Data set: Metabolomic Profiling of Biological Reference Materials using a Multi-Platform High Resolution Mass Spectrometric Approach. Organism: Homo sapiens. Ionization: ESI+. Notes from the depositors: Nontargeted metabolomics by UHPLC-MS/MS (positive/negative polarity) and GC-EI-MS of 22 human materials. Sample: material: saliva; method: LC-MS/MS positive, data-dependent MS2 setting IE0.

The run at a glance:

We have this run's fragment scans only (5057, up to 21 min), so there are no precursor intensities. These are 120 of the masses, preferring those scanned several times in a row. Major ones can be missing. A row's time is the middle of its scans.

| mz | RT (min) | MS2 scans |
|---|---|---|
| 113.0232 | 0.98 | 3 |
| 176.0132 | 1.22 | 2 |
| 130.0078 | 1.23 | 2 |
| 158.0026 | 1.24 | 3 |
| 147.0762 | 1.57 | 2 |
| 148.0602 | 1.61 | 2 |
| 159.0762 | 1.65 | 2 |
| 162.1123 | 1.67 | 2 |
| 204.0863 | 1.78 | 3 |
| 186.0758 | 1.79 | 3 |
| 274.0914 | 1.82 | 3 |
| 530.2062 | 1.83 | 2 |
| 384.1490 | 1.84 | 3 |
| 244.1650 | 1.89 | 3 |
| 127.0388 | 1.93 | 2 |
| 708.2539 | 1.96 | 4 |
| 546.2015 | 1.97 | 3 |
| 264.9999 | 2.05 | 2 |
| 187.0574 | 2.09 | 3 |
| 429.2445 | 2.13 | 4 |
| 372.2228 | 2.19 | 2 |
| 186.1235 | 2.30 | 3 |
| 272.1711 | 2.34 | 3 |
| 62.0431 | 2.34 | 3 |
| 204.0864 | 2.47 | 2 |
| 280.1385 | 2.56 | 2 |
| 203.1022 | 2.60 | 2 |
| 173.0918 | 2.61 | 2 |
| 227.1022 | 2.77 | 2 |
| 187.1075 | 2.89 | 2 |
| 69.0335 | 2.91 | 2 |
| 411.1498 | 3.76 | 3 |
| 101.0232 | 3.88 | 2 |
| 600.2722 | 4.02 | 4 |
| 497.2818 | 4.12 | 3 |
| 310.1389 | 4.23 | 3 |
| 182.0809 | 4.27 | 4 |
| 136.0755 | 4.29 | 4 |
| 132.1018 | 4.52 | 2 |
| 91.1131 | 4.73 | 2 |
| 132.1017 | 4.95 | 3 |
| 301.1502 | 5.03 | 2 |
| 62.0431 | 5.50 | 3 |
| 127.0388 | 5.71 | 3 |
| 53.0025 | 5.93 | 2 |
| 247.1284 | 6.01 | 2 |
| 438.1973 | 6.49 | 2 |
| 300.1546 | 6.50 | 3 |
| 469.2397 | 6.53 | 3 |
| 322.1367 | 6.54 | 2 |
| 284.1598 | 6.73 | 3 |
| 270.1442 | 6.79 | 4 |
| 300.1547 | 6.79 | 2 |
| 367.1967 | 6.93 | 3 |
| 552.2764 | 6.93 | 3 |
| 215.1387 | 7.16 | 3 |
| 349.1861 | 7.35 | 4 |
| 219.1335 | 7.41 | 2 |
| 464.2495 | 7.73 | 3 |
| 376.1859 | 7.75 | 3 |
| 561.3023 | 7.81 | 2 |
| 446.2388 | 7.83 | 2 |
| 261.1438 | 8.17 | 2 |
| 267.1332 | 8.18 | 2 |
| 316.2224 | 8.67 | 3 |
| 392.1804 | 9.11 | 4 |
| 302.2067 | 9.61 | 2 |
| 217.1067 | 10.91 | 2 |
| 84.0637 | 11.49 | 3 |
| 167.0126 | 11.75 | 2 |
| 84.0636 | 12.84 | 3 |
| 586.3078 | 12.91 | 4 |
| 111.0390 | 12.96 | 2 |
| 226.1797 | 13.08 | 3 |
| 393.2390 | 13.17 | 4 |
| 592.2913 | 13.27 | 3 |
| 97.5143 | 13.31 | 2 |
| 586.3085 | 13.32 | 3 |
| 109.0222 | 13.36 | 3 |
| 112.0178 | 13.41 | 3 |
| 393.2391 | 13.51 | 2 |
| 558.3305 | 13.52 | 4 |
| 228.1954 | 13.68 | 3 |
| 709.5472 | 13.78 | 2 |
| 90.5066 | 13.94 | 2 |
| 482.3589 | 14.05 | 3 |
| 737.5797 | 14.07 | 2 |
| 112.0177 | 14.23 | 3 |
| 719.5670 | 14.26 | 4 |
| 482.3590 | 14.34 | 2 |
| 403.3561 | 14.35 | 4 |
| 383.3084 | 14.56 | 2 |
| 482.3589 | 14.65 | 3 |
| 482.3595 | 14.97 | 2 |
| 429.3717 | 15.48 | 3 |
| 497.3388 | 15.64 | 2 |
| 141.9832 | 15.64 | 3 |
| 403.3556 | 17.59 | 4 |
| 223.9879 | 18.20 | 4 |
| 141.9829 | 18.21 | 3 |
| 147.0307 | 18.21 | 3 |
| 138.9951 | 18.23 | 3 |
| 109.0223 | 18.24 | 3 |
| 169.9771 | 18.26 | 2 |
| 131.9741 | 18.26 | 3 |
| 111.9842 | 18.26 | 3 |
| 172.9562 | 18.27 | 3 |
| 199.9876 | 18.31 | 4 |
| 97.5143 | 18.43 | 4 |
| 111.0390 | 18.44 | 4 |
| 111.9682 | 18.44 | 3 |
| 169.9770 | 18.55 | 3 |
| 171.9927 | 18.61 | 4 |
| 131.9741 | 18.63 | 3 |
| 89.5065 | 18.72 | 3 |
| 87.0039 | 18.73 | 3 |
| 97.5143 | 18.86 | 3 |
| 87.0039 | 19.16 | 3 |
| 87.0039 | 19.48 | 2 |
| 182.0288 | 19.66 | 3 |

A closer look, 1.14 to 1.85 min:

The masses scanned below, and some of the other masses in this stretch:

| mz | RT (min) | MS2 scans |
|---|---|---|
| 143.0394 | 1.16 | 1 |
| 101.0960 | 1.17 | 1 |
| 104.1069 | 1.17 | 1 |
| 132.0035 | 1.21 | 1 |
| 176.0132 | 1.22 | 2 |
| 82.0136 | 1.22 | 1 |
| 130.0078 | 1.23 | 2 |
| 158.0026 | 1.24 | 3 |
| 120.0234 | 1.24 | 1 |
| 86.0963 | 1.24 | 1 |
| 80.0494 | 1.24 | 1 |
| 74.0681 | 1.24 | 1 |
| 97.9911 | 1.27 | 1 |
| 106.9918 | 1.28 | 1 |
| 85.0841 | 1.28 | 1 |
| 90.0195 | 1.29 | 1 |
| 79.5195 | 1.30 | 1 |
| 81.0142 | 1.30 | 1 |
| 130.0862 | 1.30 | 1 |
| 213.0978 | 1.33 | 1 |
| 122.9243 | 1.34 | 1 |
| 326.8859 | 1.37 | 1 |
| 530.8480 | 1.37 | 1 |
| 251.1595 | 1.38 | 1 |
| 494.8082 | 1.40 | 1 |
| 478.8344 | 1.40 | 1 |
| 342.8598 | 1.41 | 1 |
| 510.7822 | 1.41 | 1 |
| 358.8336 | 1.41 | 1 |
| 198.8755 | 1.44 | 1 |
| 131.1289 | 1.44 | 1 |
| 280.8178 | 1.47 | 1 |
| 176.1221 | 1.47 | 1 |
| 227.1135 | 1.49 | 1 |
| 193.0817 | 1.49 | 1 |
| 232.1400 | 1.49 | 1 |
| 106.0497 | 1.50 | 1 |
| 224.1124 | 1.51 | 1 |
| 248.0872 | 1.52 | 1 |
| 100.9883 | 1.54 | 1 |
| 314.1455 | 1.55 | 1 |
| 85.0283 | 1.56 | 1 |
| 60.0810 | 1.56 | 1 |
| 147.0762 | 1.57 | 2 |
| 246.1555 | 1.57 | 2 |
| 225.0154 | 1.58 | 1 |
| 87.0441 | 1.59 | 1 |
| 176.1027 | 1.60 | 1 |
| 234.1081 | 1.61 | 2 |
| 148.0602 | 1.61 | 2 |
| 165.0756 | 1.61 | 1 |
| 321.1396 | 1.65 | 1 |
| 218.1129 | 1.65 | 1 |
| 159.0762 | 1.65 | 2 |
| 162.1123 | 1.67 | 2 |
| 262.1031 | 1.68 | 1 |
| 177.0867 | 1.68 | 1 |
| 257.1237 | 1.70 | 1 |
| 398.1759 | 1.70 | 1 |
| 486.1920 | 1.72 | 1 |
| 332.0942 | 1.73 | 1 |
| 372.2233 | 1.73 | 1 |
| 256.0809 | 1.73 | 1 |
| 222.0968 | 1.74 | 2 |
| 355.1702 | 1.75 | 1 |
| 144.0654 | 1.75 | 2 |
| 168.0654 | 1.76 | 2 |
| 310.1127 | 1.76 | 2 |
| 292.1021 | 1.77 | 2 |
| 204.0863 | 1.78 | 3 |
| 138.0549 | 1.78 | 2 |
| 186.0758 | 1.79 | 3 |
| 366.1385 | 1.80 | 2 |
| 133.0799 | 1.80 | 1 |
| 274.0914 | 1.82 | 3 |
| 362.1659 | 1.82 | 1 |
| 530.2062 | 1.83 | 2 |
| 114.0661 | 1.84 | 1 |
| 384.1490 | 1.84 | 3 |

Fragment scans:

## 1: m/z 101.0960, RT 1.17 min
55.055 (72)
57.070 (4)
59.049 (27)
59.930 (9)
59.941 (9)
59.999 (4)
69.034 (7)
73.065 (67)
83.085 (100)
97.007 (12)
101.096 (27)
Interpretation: Ion C6H13O+, likely [M+H]+ of C6H12O; structure open. Confidence 0.79.
Fragment ions:
  101.096: C6H13O+ precursor
  83.085: C6H11+ (loss of H2O)
  73.065: C4H9O+ (loss of C2H4)
  59.049: C3H7O+ (loss of C3H6)
  57.070: C4H9+ (loss of C2H4O)
  55.055: C4H7+ (loss of C2H6O)

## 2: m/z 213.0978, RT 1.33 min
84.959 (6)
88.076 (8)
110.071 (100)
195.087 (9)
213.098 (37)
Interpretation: Tentatively Histidylglycine, NC(Cc1c[nH]cn1)C(=O)NCC(=O)O or a related isomer (C8H12N4O3, [M+H]+). Confidence 0.67. Class: Carboxylic acids and derivatives.
Fragment ions:
  213.098: C8H13N4O3+ precursor
  195.087: C8H11N4O2+ (loss of H2O)
  110.071: C5H8N3+ (loss of C3H5NO3)
  88.076: C4H10NO+ (loss of C4H3N3O2)

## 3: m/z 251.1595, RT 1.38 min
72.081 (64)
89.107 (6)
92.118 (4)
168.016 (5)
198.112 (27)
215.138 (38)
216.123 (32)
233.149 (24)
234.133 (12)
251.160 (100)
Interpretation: Ion C10H23N2O5+, likely [M+H]+ of C10H22N2O5; structure open. Confidence 0.98. Class: Organooxygen compounds.
Chance of each structure for C10H22N2O5 [M+H]+:
  NCCCCNCC(=O)C(O)C(O)C(O)CO (in silico), p=0.05
  NCCCCNC1C(O)OC(CO)C(O)C1O (in silico), p=0.04
  NCCCCNCC1(O)OC(CO)C(O)C1O (in silico), p=0.04
  NCCCCNC(C=O)C(O)C(O)C(O)CO (in silico), p=0.03
  something else, p=0.84
Fragment ions:
  251.160: C10H23N2O5+ precursor
  234.133: C10H20NO5+ (loss of NH3)
  233.149: C10H21N2O4+ (loss of H2O)
  216.123: C10H18NO4+ (loss of H2O + NH3)
  215.138: C10H19N2O3+ (loss of 2 H2O)
  198.112: C10H16NO3+ (loss of 2 H2O + NH3)
  89.107: C4H13N2+ (loss of C6H10O5)
  72.081: C4H10N+ (loss of C6H13NO5)

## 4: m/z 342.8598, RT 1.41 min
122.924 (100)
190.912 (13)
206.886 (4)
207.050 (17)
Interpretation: Likely inorganic or metal-containing ion. Confidence 0.80.

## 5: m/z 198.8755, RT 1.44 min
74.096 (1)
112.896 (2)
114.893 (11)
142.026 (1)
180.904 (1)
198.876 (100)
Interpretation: Likely inorganic or metal-containing ion. Confidence 0.65.

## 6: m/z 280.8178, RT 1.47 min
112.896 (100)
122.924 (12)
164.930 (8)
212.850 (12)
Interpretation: Likely inorganic or metal-containing ion. Confidence 0.80.

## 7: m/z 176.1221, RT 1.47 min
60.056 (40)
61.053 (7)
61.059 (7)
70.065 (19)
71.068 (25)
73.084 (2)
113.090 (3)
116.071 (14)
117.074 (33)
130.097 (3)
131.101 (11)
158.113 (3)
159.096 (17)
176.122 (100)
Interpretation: Ion formula C6H15N4O2+; adduct and structure open. The selected precursor is its M+1 isotope peak.

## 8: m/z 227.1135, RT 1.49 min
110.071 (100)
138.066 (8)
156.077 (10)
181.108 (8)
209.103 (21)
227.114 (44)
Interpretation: Ion formula C9H15N4O3+; adduct and structure open. Confidence 1.00. Class: Carboxylic acids and derivatives.
Fragment ions:
  227.114: C9H15N4O3+ precursor
  209.103: C9H13N4O2+ (loss of H2O)
  181.108: C8H13N4O+ (loss of CH2O2)
  156.077: C6H10N3O2+ (loss of C3H5NO)
  138.066: C6H8N3O+ (loss of C3H7NO2)
  110.071: C5H8N3+ (loss of C4H7NO3)

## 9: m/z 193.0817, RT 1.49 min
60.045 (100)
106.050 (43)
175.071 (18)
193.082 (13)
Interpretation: Tentatively H-ser-ser-oh, NC(CO)C(=O)NC(CO)C(=O)O or a related isomer (C6H12N2O5, [M+H]+). Confidence 0.66. Class: Carboxylic acids and derivatives.
Fragment ions:
  193.082: C6H13N2O5+ precursor
  175.071: C6H11N2O4+ (loss of H2O)
  106.050: C3H8NO3+ (loss of C3H5NO2)
  60.045: C2H6NO+ (loss of C4H7NO4)

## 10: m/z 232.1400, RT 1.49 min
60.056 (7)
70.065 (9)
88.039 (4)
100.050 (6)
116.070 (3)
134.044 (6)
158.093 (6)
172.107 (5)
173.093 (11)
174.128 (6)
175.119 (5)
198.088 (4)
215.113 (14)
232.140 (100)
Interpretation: Ion C8H18N5O3+, likely [M+H]+ of C8H17N5O3; structure open. Confidence 0.94. Class: Carboxylic acids and derivatives.
Chance of each structure for C8H17N5O3 [M+H]+:
  Gly-Arg, N=C(N)NCCCC(NC(=O)CN)C(=O)O, p=0.44
  Arginylglycine, N=C(N)NCCCC(N)C(=O)NCC(=O)O, p=0.05
  something else, p=0.51
Fragment ions:
  232.140: C8H18N5O3+ precursor
  215.113: C8H15N4O3+ (loss of NH3)
  175.119: C6H15N4O2+ (loss of C2H3NO)
  173.093: C7H13N2O3+ (loss of CH5N3)
  172.107: C7H14N3O2+ (loss of CH4N2O)
  158.093: C6H12N3O2+ (loss of C2H6N2O)
  116.070: C5H10NO2+ (loss of C3H8N4O)
  100.050: C3H6N3O+ (loss of C5H12N2O2)
  88.039: C3H6NO2+ (loss of C5H12N4O)
  70.065: C4H8N+ (loss of C4H10N4O3)

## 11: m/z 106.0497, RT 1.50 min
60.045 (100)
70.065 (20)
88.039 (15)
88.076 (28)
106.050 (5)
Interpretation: Ion formula C3H8NO3+; adduct and structure open. Confidence 1.00. Class: Carboxylic acids and derivatives. Possibly formed in the source.
Fragment ions:
  106.050: C3H8NO3+ precursor
  88.039: C3H6NO2+ (loss of H2O)
  60.045: C2H6NO+ (loss of CH2O2)

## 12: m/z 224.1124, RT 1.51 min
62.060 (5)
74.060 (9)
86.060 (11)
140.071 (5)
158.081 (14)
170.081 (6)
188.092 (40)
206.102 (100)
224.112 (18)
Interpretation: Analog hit: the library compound | O=CC(NCC(O)CO)C(O)C(O)C(O)CO | [M+H]+ | delta -30.0106 | -CH2O. Formula C8H17NO6, [M+H]+. The scaffold is a hypothesis.
Fragment ions:
  224.112: C8H18NO6+ precursor
  206.102: C8H16NO5+ (loss of H2O)
  188.092: C8H14NO4+ (loss of 2 H2O)
  170.081: C8H12NO3+ (loss of 3 H2O)
  158.081: C7H12NO3+
  140.071: C7H10NO2+
  86.060: C4H8NO+ (loss of C4H10O5)
  74.060: C3H8NO+ (loss of C5H10O5)
  62.060: C2H8NO+ (loss of C6H10O5)

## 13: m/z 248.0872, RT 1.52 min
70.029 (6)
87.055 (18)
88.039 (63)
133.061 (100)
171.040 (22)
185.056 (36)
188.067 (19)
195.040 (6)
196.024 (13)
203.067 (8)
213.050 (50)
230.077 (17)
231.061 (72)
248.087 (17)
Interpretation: Ion formula C8H14N3O6+; adduct and structure open. Confidence 1.00. Class: Carboxylic acids and derivatives.
Fragment ions:
  248.087: C8H14N3O6+ precursor
  231.061: C8H11N2O6+ (loss of NH3)
  230.077: C8H12N3O5+ (loss of H2O)
  213.050: C8H9N2O5+ (loss of H2O + NH3)
  203.067: C7H11N2O5+ (loss of CH3NO)
  195.040: C8H7N2O4+ (loss of 2 H2O + NH3)
  188.067: C6H10N3O4+ (loss of C2H4O2)
  185.056: C7H9N2O4+ (loss of CH5NO2)
  171.040: C6H7N2O4+ (loss of C2H7NO2)
  133.061: C4H9N2O3+ (loss of C4H5NO3)
  88.039: C3H6NO2+ (loss of C5H8N2O4)
  87.055: C3H7N2O+ (loss of C5H7NO5)
  70.029: C3H4NO+ (loss of C5H10N2O5)

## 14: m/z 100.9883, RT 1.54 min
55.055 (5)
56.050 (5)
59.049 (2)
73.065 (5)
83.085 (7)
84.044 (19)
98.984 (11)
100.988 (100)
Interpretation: No formula scored well. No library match.

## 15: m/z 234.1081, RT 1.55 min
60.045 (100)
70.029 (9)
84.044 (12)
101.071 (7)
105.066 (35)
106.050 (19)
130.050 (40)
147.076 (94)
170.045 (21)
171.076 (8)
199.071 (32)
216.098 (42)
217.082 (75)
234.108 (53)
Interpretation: Tentatively Ser-Gln, NC(=O)CCC(NC(=O)C(N)CO)C(=O)O or a related isomer (C8H15N3O5, [M+H]+). Confidence 0.64. Class: Carboxylic acids and derivatives.
Fragment ions:
  234.108: C8H16N3O5+ precursor
  217.082: C8H13N2O5+ (loss of NH3)
  216.098: C8H14N3O4+ (loss of H2O)
  199.071: C8H11N2O4+ (loss of H2O + NH3)
  171.076: C7H11N2O3+ (loss of CH5NO2)
  170.045: C7H8NO4+
  147.076: C5H11N2O3+ (loss of C3H5NO2)
  130.050: C5H8NO3+ (loss of C3H8N2O2)
  106.050: C3H8NO3+ (loss of C5H8N2O2)
  105.066: C3H9N2O2+ (loss of C5H7NO3)
  101.071: C4H9N2O+ (loss of C4H7NO4)
  84.044: C4H6NO+ (loss of C4H10N2O4)
  70.029: C3H4NO+ (loss of C5H12N2O4)
  60.045: C2H6NO+ (loss of C6H10N2O4)

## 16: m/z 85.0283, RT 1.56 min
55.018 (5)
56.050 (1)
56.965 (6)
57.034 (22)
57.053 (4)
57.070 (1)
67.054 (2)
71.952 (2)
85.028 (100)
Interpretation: Ion formula C4H5O2+; adduct and structure open. Possibly formed in the source. Confidence 0.99.
Fragment ions:
  85.028: C4H5O2+ precursor
  57.034: C3H5O+ (loss of CO)
  55.018: C3H3O+ (loss of CH2O)

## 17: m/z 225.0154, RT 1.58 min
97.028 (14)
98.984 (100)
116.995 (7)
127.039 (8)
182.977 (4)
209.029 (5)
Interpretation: Ion formula C6H10O7P+; adduct and structure open. Confidence 0.97.
Fragment ions:
  127.039: C6H7O3+ (loss of H3PO4)
  98.984: H4O4P+ (loss of C6H6O3)
  97.028: C5H5O2+ (loss of CH5O5P)

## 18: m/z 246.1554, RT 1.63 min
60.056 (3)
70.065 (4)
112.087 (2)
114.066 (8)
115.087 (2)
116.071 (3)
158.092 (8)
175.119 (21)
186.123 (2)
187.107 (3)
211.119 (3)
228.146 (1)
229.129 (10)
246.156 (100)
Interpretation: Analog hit: C4:0 N-Acyl Arginine | CCCC(=O)NC(CCCN=C(N)N)C(=O)O | [M+H]+ | delta +0.9952 | +N -CH. Likely C9H19N5O3, observed as [M+H]+. The link is tentative.
Fragment ions:
  246.156: C9H20N5O3+ precursor
  229.129: C9H17N4O3+ (loss of NH3)
  228.146: C9H18N5O2+ (loss of H2O)
  211.119: C9H15N4O2+ (loss of H2O + NH3)
  187.107: C8H15N2O3+ (loss of CH5N3)
  186.123: C8H16N3O2+ (loss of CH4N2O)
  175.119: C6H15N4O2+ (loss of C3H5NO)
  158.092: C6H12N3O2+ (loss of C3H8N2O)
  116.071: C5H10NO2+ (loss of C4H10N4O)
  115.087: C5H11N2O+ (loss of C4H9N3O2)
  114.066: C4H8N3O+ (loss of C5H12N2O2)
  112.087: C5H10N3+ (loss of C4H10N2O3)
  70.065: C4H8N+ (loss of C5H12N4O3)

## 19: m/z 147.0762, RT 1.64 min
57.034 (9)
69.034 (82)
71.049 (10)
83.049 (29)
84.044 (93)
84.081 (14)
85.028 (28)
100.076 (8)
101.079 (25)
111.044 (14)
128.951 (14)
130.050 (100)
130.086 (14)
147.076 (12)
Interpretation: Ion formula C5H11N2O3+; adduct and structure open. Possibly formed in the source. Confidence 1.00.
Fragment ions:
  147.076: C5H11N2O3+ precursor
  130.050: C5H8NO3+ (loss of NH3)
  85.028: C4H5O2+ (loss of CH6N2O)
  84.044: C4H6NO+ (loss of CH5NO2)
  71.049: C4H7O+ (loss of CH4N2O2)
  69.034: C4H5O+ (loss of CH6N2O2)
  57.034: C3H5O+ (loss of C2H6N2O2)

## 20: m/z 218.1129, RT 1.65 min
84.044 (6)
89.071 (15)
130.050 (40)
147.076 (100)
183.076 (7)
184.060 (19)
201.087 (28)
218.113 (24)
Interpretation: [M+H]+ of Alanyl-l-glutamine (C8H15N3O4); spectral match. CC(N)C(=O)NC(CCC(N)=O)C(=O)O.
Fragment ions:
  218.113: C8H16N3O4+ precursor
  201.087: C8H13N2O4+ (loss of NH3)
  183.076: C8H11N2O3+ (loss of H2O + NH3)
  147.076: C5H11N2O3+ (loss of C3H5NO)
  130.050: C5H8NO3+ from *C(CCC(N)=O)C(=O)O
  89.071: C3H9N2O+ (loss of C5H7NO3)
  84.044: C4H6NO+ (loss of C4H10N2O3)

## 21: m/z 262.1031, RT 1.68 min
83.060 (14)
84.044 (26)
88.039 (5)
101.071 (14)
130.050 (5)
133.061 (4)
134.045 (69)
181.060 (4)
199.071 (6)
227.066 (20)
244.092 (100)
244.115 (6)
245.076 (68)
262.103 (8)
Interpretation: Ion C9H16N3O6+, likely [M+H]+ of C9H15N3O6; structure open. Confidence 0.97. Class: Carboxylic acids and derivatives.
Chance of each structure for C9H15N3O6 [M+H]+:
  Gln-Asp, NC(=O)CCC(N)C(=O)NC(CC(=O)O)C(=O)O, p=0.51
  aspartylglutamine, NC(=O)CCC(NC(=O)C(N)CC(=O)O)C(=O)O, p=0.04
  glu-asn, NC(=O)CC(NC(=O)C(N)CCC(=O)O)C(=O)O, p=0.03
  something else, p=0.42
Fragment ions:
  262.103: C9H16N3O6+ precursor
  245.076: C9H13N2O6+ (loss of NH3)
  244.092: C9H14N3O5+ (loss of H2O)
  227.066: C9H11N2O5+ (loss of H2O + NH3)
  199.071: C8H11N2O4+ (loss of CH5NO2)
  181.060: C8H9N2O3+
  134.045: C4H8NO4+ (loss of C5H8N2O2)
  133.061: C4H9N2O3+ (loss of C5H7NO3)
  130.050: C5H8NO3+ (loss of C4H8N2O3)
  101.071: C4H9N2O+ (loss of C5H7NO5)
  88.039: C3H6NO2+ (loss of C6H10N2O4)
  84.044: C4H6NO+ (loss of C5H10N2O5)
  83.060: C4H7N2+ (loss of C5H9NO6)

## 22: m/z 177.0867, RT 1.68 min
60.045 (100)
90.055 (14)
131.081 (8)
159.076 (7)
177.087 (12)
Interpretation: Ion formula C6H13N2O4+; adduct and structure open. Confidence 1.00. Class: Carboxylic acids and derivatives.
Fragment ions:
  177.087: C6H13N2O4+ precursor
  159.076: C6H11N2O3+ (loss of H2O)
  131.081: C5H11N2O2+ (loss of CH2O2)
  90.055: C3H8NO2+ (loss of C3H5NO2)
  60.045: C2H6NO+ (loss of C4H7NO3)

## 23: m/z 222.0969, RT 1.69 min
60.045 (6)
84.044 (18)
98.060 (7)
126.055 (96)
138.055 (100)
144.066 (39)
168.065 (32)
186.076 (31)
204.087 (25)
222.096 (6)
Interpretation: [M+H]+, C8H15NO6, CC(=O)NC1C(O)OC(CO)C(O)C1O, N-acetylglucosamine [level 2] Alternative with the same formula: N-Acetyl-D-Mannosamine (CC(=O)NC(C=O)C(O)C(O)C(O)CO).
Fragment ions:
  222.096: C8H16NO6+ precursor
  204.087: C8H14NO5+ (loss of H2O)
  186.076: C8H12NO4+ (loss of 2 H2O)
  168.065: C8H10NO3+ (loss of 3 H2O)
  144.066: C6H10NO3+ (loss of C2H6O3)
  138.055: C7H8NO2+
  126.055: C6H8NO2+
  98.060: C5H8NO+ (loss of C3H8O5)
  84.044: C4H6NO+ (loss of C4H10O5)
  60.045: C2H6NO+ (loss of C6H10O5)

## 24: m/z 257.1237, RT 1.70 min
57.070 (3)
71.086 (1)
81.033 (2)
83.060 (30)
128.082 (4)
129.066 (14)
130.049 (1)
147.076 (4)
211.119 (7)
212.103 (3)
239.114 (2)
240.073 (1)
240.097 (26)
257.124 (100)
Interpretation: Ion C10H17N4O4+, likely [M+H]+ of C10H16N4O4; structure open. Confidence 0.96.
Chance of each structure for C10H16N4O4 [M+H]+:
  NC(=O)CCC(NC(=O)C1CCC(N)=N1)C(=O)O (in silico), p=0.13
  something else, p=0.87
Fragment ions:
  257.124: C10H17N4O4+ precursor
  240.097: C10H14N3O4+ (loss of NH3)
  239.114: C10H15N4O3+ (loss of H2O)
  212.103: C9H14N3O3+ (loss of CH3NO)
  211.119: C9H15N4O2+ (loss of CH2O2)
  147.076: C5H11N2O3+ (loss of C5H6N2O)
  130.049: C5H8NO3+ (loss of C5H9N3O)
  129.066: C5H9N2O2+ (loss of C5H8N2O2)
  128.082: C5H10N3O+ (loss of C5H7NO3)
  83.060: C4H7N2+ (loss of C6H10N2O4)
  81.033: C5H5O+ (loss of C5H12N4O3)
  71.086: C5H11+ (loss of C5H6N4O4)
  57.070: C4H9+

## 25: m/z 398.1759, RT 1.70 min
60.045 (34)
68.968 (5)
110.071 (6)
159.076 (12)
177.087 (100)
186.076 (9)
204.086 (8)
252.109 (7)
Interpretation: Candidate ion formulas, none certain: C14H28N3O10+, score 0.74. The first would be C14H27N3O10 as [M+H]+. Under C14H28N3O10+: fragments: 204.086 C8H14NO5+, 186.076 C8H12NO4+, 177.087 C6H13N2O4+, 159.076 C6H11N2O3+, 110.071 C5H8N3+, 60.045 C2H6NO+. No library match.

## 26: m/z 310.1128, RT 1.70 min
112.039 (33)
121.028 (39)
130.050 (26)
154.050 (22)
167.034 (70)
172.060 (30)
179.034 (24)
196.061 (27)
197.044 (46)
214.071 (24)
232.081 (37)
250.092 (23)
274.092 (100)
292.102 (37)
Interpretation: [M+H]+, C11H19NO9, CC(=O)NC1C(O)CC(O)(C(=O)O)OC1C(O)C(O)CO, N-acetylneuraminate [level 2] The spectrum does not separate it from Aceneuramic acid (CC(=O)NC(C(O)CC(=O)C(=O)O)C(O)C(O)C(O)CO).
Fragment ions:
  292.102: C11H18NO8+ (loss of H2O)
  274.092: C11H16NO7+ (loss of 2 H2O)
  250.092: C9H16NO7+ (loss of C2H4O2)
  232.081: C9H14NO6+ (loss of C2H6O3)
  214.071: C9H12NO5+
  197.044: C9H9O5+
  196.061: C9H10NO4+
  179.034: C9H7O4+
  172.060: C7H10NO4+ (loss of C4H10O5)
  167.034: C8H7O4+
  154.050: C7H8NO3+
  130.050: C5H8NO3+ (loss of C6H12O6)
  121.028: C7H5O2+
  112.039: C5H6NO2+ (loss of C6H14O7)

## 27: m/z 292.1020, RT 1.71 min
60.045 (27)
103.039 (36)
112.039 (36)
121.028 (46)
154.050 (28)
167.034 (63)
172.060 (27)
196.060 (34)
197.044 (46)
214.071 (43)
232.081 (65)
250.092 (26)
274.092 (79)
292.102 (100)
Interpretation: Elutes with scan 26, and together they fit one molecule, C11H19NO9, as [M+H]+ there and [M+H-H2O]+ here. So this ion is probably C11H18NO8+.
Fragment ions:
  292.102: C11H18NO8+ precursor
  274.092: C11H16NO7+ (loss of H2O)
  250.092: C9H16NO7+ (loss of C2H2O)
  232.081: C9H14NO6+ (loss of C2H4O2)
  214.071: C9H12NO5+ (loss of C2H6O3)
  197.044: C9H9O5+
  196.060: C9H10NO4+
  172.060: C7H10NO4+ (loss of C4H8O4)
  167.034: C8H7O4+
  154.050: C7H8NO3+ (loss of C4H10O5)
  121.028: C7H5O2+
  112.039: C5H6NO2+ (loss of C6H12O6)
  103.039: C4H7O3+ (loss of C7H11NO5)
  60.045: C2H6NO+

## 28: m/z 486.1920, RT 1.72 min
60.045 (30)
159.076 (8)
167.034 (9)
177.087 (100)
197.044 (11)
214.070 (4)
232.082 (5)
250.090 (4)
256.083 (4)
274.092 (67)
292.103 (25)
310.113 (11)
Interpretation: Small ions: 159.076 C6H11N2O3+, 60.045 C2H6NO+. No formula scored well. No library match.

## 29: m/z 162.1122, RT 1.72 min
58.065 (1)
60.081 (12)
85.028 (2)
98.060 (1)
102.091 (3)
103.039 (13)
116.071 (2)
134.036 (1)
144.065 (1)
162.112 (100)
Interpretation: Ion formula C7H16NO3+; adduct and structure open. Confidence 1.00.
Fragment ions:
  162.112: C7H16NO3+ precursor
  116.071: C5H10NO2+ (loss of C2H6O)
  103.039: C4H7O3+ (loss of C3H9N)
  102.091: C5H12NO+ (loss of C2H4O2)
  98.060: C5H8NO+
  85.028: C4H5O2+
  60.081: C3H10N+ (loss of C4H6O3)
  58.065: C3H8N+ (loss of C4H8O3)

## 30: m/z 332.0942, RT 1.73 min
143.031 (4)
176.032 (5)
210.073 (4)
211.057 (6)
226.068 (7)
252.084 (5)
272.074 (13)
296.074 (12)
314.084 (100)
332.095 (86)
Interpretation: Appears at about the same time as scan 26, and together they fit one molecule, C11H19NO9, as [M+H]+ there and [M+Na]+ here. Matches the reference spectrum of N-acetylneuraminate. Formula C11H19NO9, ion [M+Na]+, structure CC(=O)NC1C(O)CC(O)(C(=O)O)OC1C(O)C(O)CO.
Fragment ions:
  332.095: C11H19NNaO9+ precursor
  314.084: C11H17NNaO8+ (loss of H2O)
  272.074: C9H15NNaO7+ (loss of C2H4O2)
  252.084: C10H15NNaO5+ (loss of CH4O4)
  226.068: C8H13NNaO5+ (loss of C3H6O4)
  211.057: C8H12NaO5+ (loss of C3H7NO4)
  210.073: C8H13NNaO4+ (loss of C3H6O5)
  143.031: C4H8NaO4+ (loss of C7H11NO5)

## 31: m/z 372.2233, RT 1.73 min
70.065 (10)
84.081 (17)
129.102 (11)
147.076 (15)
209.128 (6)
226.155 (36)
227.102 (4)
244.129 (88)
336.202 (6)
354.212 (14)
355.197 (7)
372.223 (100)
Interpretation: Tentatively Lys-Pro-Gln, NCCCCC(N)C(=O)N1CCCC1C(=O)NC(CCC(N)=O)C(=O)O or a related isomer (C16H29N5O5, [M+H]+). Confidence 0.54.
Fragment ions:
  372.223: C16H30N5O5+ precursor
  355.197: C16H27N4O5+ (loss of NH3)
  354.212: C16H28N5O4+ (loss of H2O)
  336.202: C16H26N5O3+ (loss of 2 H2O)
  244.129: C10H18N3O4+ (loss of C6H12N2O)
  227.102: C10H15N2O4+ (loss of C6H15N3O)
  226.155: C11H20N3O2+ (loss of C5H10N2O3)
  209.128: C11H17N2O2+ (loss of C5H13N3O3)
  147.076: C5H11N2O3+
  129.102: C6H13N2O+
  84.081: C5H10N+
  70.065: C4H8N+

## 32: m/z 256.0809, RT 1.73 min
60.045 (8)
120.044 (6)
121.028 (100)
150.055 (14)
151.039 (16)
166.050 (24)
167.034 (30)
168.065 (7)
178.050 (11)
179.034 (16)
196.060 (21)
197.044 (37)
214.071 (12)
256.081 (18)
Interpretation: Ion formula C11H14NO6+; adduct and structure open. Confidence 1.00.
Fragment ions:
  256.081: C11H14NO6+ precursor
  214.071: C9H12NO5+ (loss of C2H2O)
  197.044: C9H9O5+ (loss of C2H5NO)
  196.060: C9H10NO4+ (loss of C2H4O2)
  179.034: C9H7O4+ (loss of C2H7NO2)
  178.050: C9H8NO3+ (loss of C2H6O3)
  168.065: C8H10NO3+ (loss of C3H4O3)
  167.034: C8H7O4+ (loss of C3H7NO2)
  166.050: C8H8NO3+ (loss of C3H6O3)
  151.039: C8H7O3+ (loss of C3H7NO3)
  150.055: C8H8NO2+ (loss of C3H6O4)
  121.028: C7H5O2+ (loss of C4H9NO4)
  120.044: C7H6NO+ (loss of C4H8O5)
  60.045: C2H6NO+ (loss of C9H8O5)

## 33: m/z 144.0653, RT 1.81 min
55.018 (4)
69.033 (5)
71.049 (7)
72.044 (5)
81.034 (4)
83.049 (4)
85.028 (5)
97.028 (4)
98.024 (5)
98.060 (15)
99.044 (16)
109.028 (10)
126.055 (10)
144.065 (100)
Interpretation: Ion formula C6H10NO3+; adduct and structure open. Possibly formed in the source. Confidence 0.99.
Fragment ions:
  144.065: C6H10NO3+ precursor
  126.055: C6H8NO2+ (loss of H2O)
  109.028: C6H5O2+ (loss of H2O + NH3)
  99.044: C5H7O2+ (loss of CH3NO)
  98.060: C5H8NO+ (loss of CH2O2)
  98.024: C4H4NO2+ (loss of C2H6O)
  97.028: C5H5O2+ (loss of CH5NO)
  85.028: C4H5O2+ (loss of C2H5NO)
  83.049: C5H7O+ (loss of CH3NO2)
  81.034: C5H5O+ (loss of CH5NO2)
  72.044: C3H6NO+ (loss of C3H4O2)
  71.049: C4H7O+ (loss of C2H3NO2)
  69.033: C4H5O+ (loss of C2H5NO2)
  55.018: C3H3O+ (loss of C3H7NO2)

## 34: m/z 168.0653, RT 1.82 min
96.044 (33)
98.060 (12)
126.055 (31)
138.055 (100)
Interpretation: Ion formula C8H10NO3+; adduct and structure open. Possibly formed in the source. Confidence 1.00.
Fragment ions:
  138.055: C7H8NO2+ (loss of CH2O)
  126.055: C6H8NO2+ (loss of C2H2O)
  98.060: C5H8NO+ (loss of C3H2O2)
  96.044: C5H6NO+ (loss of C3H4O2)

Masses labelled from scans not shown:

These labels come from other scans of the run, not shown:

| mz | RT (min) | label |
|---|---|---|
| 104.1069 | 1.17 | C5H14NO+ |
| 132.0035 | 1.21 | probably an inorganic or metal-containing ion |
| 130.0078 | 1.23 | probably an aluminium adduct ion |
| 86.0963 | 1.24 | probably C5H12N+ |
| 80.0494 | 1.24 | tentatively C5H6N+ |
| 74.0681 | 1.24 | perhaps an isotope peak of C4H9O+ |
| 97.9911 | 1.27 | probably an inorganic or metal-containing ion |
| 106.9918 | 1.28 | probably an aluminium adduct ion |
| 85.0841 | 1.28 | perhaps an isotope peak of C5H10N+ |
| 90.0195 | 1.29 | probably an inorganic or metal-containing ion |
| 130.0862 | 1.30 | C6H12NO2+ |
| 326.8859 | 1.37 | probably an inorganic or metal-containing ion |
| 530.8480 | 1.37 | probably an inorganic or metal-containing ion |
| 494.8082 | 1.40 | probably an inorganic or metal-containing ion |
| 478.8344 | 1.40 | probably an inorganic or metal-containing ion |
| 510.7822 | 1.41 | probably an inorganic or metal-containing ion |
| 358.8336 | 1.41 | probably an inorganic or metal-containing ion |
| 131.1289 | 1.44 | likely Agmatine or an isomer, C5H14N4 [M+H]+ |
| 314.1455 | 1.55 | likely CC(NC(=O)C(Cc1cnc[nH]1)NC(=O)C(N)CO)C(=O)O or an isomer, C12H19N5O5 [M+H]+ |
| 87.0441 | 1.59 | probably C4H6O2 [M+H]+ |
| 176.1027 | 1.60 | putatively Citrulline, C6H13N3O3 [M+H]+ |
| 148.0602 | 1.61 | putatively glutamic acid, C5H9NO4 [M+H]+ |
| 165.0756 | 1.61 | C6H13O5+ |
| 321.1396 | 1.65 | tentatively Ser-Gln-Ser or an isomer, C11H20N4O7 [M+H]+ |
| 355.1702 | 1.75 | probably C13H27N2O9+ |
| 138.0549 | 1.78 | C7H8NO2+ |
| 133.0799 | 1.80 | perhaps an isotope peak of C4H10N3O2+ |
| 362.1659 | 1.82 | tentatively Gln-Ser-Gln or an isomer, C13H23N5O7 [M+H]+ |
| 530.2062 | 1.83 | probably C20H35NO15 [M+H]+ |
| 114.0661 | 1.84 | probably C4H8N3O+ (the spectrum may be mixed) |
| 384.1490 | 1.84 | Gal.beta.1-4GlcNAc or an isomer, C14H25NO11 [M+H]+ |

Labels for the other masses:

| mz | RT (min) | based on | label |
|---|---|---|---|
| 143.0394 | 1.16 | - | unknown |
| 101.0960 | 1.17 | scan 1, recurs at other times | probably C6H12O [M+H]+ (perhaps background, or a peak's tail) |
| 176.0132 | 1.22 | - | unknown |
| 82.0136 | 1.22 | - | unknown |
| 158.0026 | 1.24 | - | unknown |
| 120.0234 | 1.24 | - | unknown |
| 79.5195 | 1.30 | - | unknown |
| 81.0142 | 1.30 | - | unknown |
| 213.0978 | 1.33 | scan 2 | tentatively Histidylglycine or an isomer, C8H12N4O3 [M+H]+ |
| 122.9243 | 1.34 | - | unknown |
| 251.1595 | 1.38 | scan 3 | probably C10H22N2O5 [M+H]+ |
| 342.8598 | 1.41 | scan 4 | probably an inorganic or metal-containing ion |
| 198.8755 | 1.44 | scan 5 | probably an inorganic or metal-containing ion |
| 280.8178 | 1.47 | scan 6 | probably an inorganic or metal-containing ion |
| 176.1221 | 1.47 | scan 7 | perhaps an isotope peak of C6H15N4O2+ |
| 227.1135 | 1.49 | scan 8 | C9H15N4O3+ |
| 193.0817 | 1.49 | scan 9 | tentatively H-ser-ser-oh or an isomer, C6H12N2O5 [M+H]+ |
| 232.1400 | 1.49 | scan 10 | probably C8H17N5O3 [M+H]+ |
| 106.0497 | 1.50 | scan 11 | C3H8NO3+ |
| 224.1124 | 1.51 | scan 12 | probably C8H17NO6 [M+H]+ |
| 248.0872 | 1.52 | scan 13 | C8H14N3O6+ |
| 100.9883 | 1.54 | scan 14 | unknown |
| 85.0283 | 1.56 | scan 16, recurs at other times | C4H5O2+ (perhaps background, or a peak's tail) |
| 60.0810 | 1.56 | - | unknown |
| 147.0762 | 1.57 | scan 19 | C5H11N2O3+ |
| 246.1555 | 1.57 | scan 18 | probably C9H19N5O3 [M+H]+ |
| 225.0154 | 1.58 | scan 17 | C6H10O7P+ |
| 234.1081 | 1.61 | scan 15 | tentatively Ser-Gln or an isomer, C8H15N3O5 [M+H]+ |
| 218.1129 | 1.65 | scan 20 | putatively Alanyl-l-glutamine, C8H15N3O4 [M+H]+ |
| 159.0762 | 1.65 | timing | probably [M+H-NH3]+ of the molecule that gives 176.1027 (putatively Citrulline) |
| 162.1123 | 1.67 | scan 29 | C7H16NO3+ |
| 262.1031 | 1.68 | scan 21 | probably C9H15N3O6 [M+H]+ |
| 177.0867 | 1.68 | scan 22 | C6H13N2O4+ |
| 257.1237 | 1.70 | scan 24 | probably C10H16N4O4 [M+H]+ |
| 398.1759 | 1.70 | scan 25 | unknown |
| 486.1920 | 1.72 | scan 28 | unknown |
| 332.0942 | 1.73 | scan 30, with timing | probably [M+Na]+ of the molecule that gives 310.1127 (putatively N-acetylneuraminate or an isomer) |
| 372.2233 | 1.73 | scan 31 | tentatively Lys-Pro-Gln or an isomer, C16H29N5O5 [M+H]+ |
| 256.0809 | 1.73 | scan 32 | C11H14NO6+ |
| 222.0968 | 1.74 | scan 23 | putatively N-acetylglucosamine or an isomer, C8H15NO6 [M+H]+ |
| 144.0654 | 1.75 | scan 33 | C6H10NO3+ |
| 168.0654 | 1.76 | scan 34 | C8H10NO3+ |
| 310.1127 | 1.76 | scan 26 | putatively N-acetylneuraminate or an isomer, C11H19NO9 [M+H]+ |
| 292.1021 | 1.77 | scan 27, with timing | probably [M+H-H2O]+ of the molecule that gives 310.1127 (putatively N-acetylneuraminate or an isomer) |
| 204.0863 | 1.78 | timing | probably [M+H-H2O]+ of the molecule that gives 222.0968 (putatively N-acetylglucosamine or an isomer) |
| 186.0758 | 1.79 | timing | probably [M+H-2H2O]+ of the molecule that gives 222.0968 (putatively N-acetylglucosamine or an isomer) |
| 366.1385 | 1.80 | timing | probably [M+H-H2O]+ of the molecule that gives 384.1490 (Gal.beta.1-4GlcNAc or an isomer) |
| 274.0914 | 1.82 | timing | probably [M+H-2H2O]+ of the molecule that gives 310.1127 (putatively N-acetylneuraminate or an isomer) |

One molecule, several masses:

- At 1.60 min, 2 masses probably come from one molecule, putatively Citrulline (C6H13N3O3): 176.1027 [M+H]+ and 159.0762 [M+H-NH3]+.
- At 1.74 min, 3 masses probably come from one molecule, putatively N-acetylglucosamine or an isomer (C8H15NO6): 222.0968 [M+H]+, 204.0863 [M+H-H2O]+ and 186.0758 [M+H-2H2O]+.
- At 1.76 min, 4 masses probably come from one molecule, putatively N-acetylneuraminate or an isomer (C11H19NO9): 310.1127 [M+H]+, 332.0942 [M+Na]+, 292.1021 [M+H-H2O]+ and 274.0914 [M+H-2H2O]+.
- At 1.84 min, 2 masses probably come from one molecule, Gal.beta.1-4GlcNAc or an isomer (C14H25NO11): 384.1490 [M+H]+ and 366.1385 [M+H-H2O]+.